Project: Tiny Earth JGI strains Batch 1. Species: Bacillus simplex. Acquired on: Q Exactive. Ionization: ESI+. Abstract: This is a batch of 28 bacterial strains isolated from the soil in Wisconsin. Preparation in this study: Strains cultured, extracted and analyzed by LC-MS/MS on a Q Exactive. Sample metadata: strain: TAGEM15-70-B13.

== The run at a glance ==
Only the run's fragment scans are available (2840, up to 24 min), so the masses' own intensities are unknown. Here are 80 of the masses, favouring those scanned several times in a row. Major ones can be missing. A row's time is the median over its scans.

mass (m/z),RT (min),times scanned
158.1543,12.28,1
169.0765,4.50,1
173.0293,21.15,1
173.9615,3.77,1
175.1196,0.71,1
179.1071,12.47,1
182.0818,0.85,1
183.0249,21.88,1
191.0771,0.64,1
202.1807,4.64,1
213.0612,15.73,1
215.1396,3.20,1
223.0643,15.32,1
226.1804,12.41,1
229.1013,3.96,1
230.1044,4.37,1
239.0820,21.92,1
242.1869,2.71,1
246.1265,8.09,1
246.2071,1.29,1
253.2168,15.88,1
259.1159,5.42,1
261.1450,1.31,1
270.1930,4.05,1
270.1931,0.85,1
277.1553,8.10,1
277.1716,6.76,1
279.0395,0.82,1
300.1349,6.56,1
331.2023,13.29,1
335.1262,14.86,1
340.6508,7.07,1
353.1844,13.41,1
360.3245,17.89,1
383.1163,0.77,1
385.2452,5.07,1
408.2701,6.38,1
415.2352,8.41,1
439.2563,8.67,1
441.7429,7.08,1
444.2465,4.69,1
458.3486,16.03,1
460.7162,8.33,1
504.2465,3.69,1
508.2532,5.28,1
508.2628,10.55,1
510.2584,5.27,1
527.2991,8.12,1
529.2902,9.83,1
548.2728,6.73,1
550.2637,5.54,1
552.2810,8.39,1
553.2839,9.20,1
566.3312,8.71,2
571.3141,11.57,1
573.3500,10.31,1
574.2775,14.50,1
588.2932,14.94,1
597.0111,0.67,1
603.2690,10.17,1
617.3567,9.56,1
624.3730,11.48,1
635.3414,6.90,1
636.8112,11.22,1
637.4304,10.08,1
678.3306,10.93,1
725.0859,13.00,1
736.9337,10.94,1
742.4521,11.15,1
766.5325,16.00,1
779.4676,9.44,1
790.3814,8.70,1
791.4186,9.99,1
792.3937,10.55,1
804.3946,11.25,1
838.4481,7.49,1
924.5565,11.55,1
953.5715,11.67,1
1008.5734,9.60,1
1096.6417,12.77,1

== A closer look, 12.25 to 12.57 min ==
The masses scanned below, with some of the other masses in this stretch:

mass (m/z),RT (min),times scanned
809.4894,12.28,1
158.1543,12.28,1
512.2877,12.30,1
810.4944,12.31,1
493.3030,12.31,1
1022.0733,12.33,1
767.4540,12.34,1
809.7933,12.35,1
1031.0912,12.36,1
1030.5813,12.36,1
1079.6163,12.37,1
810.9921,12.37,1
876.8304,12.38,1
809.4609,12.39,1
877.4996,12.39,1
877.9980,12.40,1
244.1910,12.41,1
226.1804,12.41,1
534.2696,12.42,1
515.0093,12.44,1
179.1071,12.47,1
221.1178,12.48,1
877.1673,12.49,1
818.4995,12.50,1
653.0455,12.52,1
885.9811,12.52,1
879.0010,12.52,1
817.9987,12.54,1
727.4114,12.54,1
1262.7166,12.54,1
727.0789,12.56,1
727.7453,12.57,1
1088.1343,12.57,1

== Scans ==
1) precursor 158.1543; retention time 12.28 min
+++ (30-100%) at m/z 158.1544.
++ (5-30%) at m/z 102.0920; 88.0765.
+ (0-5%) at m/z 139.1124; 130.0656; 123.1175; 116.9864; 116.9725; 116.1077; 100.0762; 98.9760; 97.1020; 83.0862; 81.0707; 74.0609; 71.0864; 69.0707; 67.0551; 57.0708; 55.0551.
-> Peaks explained: 102.0920 C5H12NO+, 88.0765 C4H10NO+. Likely formula C9H19NO ([M+H]+, ion C9H20NO+). Confidence 0.92.

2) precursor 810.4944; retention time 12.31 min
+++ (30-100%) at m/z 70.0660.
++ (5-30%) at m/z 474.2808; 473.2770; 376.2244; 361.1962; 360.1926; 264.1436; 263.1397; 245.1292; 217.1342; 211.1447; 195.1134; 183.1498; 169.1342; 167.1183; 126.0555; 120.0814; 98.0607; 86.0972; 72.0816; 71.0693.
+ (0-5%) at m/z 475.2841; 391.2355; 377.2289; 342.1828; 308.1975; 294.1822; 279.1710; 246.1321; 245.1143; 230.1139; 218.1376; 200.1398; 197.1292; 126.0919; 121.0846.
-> By mass alone: 169.1342 C9H17N2O+, 126.0555 C6H8NO2+, 120.0814 C8H10N+, 98.0607 C5H8NO+, 86.0972 C5H12N+.

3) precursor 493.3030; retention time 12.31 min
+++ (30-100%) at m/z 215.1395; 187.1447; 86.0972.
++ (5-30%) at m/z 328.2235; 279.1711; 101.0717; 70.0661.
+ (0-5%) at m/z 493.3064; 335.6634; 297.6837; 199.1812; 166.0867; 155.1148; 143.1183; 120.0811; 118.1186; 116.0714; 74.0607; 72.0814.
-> Peaks explained: 187.1447 C9H19N2O2+, 86.0972 C5H12N+. Likely formula C25H40N4O6 ([M+H]+, ion C25H41N4O6+). Confidence 0.97.
Ranked candidates for C25H40N4O6 [M+H]+: 0.06 CC(C)CC(NC(=O)C(CC(C)C)NC(=O)C(N)C(C)O)C(=O)NC(Cc1ccccc1)C(=O)O (in silico); 0.04 CCC(C)C(NC(=O)C(N)C(C)O)C(=O)NC(CC(C)C)C(=O)NC(Cc1ccccc1)C(=O)O (in silico); 0.90 none of these

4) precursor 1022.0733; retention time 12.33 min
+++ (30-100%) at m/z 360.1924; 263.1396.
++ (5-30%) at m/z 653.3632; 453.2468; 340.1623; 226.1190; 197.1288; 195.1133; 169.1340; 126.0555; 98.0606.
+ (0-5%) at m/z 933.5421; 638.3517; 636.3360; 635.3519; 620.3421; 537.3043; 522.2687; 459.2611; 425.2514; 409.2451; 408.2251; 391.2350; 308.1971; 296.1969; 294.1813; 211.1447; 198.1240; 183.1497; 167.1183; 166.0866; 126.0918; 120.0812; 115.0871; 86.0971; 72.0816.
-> By mass alone: 169.1340 C9H17N2O+, 126.0555 C6H8NO2+, 98.0606 C5H8NO+.

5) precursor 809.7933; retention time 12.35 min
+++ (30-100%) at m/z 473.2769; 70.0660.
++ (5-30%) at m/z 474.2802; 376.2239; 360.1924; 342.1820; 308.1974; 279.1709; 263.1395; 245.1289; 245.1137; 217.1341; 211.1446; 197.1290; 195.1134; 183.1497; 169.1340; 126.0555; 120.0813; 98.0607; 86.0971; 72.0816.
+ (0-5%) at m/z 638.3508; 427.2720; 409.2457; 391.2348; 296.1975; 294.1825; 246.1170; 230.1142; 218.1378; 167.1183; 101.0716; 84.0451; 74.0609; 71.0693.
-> By mass alone: 169.1340 C9H17N2O+, 126.0555 C6H8NO2+, 120.0813 C8H10N+, 98.0607 C5H8NO+, 86.0971 C5H12N+. Often a marker: 120.0813 (phenylalanine immonium); isomers are possible.

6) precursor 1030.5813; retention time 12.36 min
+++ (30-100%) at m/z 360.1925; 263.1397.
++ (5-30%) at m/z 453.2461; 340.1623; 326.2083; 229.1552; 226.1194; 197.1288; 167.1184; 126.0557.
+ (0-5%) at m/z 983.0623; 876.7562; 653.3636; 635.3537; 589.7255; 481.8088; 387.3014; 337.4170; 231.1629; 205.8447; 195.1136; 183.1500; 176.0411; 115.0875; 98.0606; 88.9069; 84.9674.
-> By mass alone: 167.1184 C9H15N2O+, 126.0557 C6H8NO2+.

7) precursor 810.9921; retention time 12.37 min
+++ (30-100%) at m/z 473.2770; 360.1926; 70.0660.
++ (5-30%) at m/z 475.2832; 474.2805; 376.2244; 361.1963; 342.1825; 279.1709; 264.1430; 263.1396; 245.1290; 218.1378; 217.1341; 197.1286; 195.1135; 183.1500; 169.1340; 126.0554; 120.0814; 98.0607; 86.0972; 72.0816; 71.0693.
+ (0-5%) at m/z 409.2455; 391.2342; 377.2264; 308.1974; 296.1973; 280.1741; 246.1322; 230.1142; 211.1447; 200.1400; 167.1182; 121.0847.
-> By mass alone: 169.1340 C9H17N2O+, 126.0554 C6H8NO2+, 120.0814 C8H10N+, 98.0607 C5H8NO+, 86.0972 C5H12N+. Often a marker: 120.0814 (phenylalanine immonium); isomers are possible.

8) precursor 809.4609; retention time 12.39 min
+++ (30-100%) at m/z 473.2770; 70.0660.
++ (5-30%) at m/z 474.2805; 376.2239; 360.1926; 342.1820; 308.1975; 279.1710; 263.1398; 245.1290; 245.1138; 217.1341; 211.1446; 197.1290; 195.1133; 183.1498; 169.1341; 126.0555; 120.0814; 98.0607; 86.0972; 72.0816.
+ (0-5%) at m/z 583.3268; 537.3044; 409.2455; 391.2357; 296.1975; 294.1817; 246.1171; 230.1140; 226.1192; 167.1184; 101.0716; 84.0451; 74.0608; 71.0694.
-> By mass alone: 169.1341 C9H17N2O+, 126.0555 C6H8NO2+, 120.0814 C8H10N+, 98.0607 C5H8NO+, 86.0972 C5H12N+. Often a marker: 120.0814 (phenylalanine immonium); isomers are possible.

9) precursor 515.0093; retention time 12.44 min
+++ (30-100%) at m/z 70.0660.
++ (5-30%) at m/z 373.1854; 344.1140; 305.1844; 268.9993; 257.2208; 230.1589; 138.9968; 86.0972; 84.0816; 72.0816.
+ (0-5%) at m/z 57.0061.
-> By mass alone: 86.0972 C5H12N+, 84.0816 C5H10N+, 72.0816 C4H10N+.

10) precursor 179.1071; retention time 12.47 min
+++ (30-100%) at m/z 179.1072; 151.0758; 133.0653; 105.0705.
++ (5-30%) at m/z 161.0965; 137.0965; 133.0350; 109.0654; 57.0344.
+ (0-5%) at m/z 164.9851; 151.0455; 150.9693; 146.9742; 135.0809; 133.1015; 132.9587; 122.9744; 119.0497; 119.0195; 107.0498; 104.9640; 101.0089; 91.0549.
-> Fragment formulas: 161.0965 C11H13O+, 151.0758 C9H11O2+, 133.0653 C9H9O+, 109.0654 C7H9O+, 105.0705 C8H9+, 57.0344 C3H5O+. Likely formula C11H14O2 ([M+H]+, ion C11H15O2+). Confidence 0.97.

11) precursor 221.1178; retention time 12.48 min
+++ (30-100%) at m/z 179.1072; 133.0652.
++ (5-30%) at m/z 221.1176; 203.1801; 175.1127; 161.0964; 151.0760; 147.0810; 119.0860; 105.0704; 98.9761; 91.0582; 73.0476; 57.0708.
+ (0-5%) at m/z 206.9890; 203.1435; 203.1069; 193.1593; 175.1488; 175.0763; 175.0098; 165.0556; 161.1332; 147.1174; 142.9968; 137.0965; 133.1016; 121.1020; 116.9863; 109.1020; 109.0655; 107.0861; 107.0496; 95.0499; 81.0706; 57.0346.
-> Fragments: 179.1072 C11H15O2+, 133.0652 C9H9O+. Ion formula C13H17O3+; adduct and structure open. Confidence 1.00.

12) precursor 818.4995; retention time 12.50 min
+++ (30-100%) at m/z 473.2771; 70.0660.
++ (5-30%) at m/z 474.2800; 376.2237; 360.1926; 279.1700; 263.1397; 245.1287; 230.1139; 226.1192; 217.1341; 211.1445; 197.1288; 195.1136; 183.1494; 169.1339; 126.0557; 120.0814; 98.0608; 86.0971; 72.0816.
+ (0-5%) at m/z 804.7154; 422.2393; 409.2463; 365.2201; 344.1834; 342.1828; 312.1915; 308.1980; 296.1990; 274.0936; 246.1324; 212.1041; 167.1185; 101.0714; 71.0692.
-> By mass alone: 169.1339 C9H17N2O+, 126.0557 C6H8NO2+, 120.0814 C8H10N+, 98.0608 C5H8NO+, 86.0971 C5H12N+. Often a marker: 120.0814 (phenylalanine immonium); isomers are possible.

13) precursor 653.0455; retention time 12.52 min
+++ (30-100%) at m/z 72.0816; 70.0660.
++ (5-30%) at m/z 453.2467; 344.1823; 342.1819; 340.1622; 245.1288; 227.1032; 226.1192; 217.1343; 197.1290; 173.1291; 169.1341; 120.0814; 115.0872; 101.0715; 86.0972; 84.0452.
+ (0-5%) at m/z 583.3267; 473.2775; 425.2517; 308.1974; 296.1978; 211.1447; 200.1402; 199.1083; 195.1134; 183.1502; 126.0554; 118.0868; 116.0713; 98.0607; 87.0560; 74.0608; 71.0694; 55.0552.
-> By mass alone: 173.1291 C8H17N2O2+, 120.0814 C8H10N+, 115.0872 C5H11N2O+, 86.0972 C5H12N+, 84.0452 C4H6NO+. Often a marker: 86.0972 (leucine or isoleucine immonium); isomers are possible.

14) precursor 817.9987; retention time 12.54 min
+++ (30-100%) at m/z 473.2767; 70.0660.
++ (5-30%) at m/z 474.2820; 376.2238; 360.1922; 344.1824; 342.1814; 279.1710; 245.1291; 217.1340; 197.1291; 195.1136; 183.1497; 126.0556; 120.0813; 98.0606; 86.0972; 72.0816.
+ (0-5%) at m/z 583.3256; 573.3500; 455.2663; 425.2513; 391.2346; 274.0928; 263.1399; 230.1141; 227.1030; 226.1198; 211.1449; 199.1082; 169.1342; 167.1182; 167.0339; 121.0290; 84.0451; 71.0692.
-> By mass alone: 126.0556 C6H8NO2+, 120.0813 C8H10N+, 98.0606 C5H8NO+, 86.0972 C5H12N+. Often a marker: 120.0813 (phenylalanine immonium); isomers are possible.

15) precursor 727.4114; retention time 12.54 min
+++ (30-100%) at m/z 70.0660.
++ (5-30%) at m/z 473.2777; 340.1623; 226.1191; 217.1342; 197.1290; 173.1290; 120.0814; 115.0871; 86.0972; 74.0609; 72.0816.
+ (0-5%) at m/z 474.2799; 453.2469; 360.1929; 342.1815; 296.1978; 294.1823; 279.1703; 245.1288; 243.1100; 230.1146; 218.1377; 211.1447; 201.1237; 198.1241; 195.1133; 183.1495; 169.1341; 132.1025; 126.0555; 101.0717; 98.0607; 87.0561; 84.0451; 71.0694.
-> By mass alone: 173.1290 C8H17N2O2+, 120.0814 C8H10N+, 115.0871 C5H11N2O+, 86.0972 C5H12N+, 74.0609 C3H8NO+. Often a marker: 86.0972 (leucine or isoleucine immonium); isomers are possible.

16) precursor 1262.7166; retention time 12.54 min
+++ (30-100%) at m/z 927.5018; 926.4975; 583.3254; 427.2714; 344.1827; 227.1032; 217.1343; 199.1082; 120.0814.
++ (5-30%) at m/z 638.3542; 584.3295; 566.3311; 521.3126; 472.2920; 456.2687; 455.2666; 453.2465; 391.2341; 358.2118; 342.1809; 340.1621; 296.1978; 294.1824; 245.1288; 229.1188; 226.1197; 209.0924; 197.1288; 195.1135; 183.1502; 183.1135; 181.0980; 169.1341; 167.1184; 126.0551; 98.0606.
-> By mass alone: 169.1341 C9H17N2O+, 167.1184 C9H15N2O+, 126.0551 C6H8NO2+, 120.0814 C8H10N+, 98.0606 C5H8NO+. Often a marker: 120.0814 (phenylalanine immonium); isomers are possible.

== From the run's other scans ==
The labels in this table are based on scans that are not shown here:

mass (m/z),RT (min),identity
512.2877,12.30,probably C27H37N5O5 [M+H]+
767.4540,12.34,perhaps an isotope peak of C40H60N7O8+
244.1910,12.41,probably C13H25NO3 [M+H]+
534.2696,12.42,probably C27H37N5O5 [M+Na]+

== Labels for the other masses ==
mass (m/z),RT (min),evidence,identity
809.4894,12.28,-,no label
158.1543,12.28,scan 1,probably C9H19NO [M+H]+
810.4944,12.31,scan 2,no label
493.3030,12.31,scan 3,probably C25H40N4O6 [M+H]+
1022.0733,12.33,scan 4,no label
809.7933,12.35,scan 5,no label
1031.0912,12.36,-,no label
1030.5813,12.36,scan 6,no label
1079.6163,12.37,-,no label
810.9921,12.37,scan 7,no label
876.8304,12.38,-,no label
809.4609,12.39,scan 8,no label
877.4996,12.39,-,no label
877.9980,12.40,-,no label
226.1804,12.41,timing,probably [M+H-H2O]+ of the molecule that gives 244.1910 (C13H25NO3)
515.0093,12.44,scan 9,no label
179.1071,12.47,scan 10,probably C11H14O2 [M+H]+
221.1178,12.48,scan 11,C13H17O3+
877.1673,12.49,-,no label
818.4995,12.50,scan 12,no label
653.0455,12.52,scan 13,no label
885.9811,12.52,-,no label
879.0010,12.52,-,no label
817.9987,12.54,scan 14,no label
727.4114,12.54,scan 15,no label
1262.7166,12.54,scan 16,no label
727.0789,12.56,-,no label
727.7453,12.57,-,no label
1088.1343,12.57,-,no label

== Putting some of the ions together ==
- At 12.41 min, 2 masses probably come from one molecule, C13H25NO3: 244.1910 [M+H]+ and 226.1804 [M+H-H2O]+.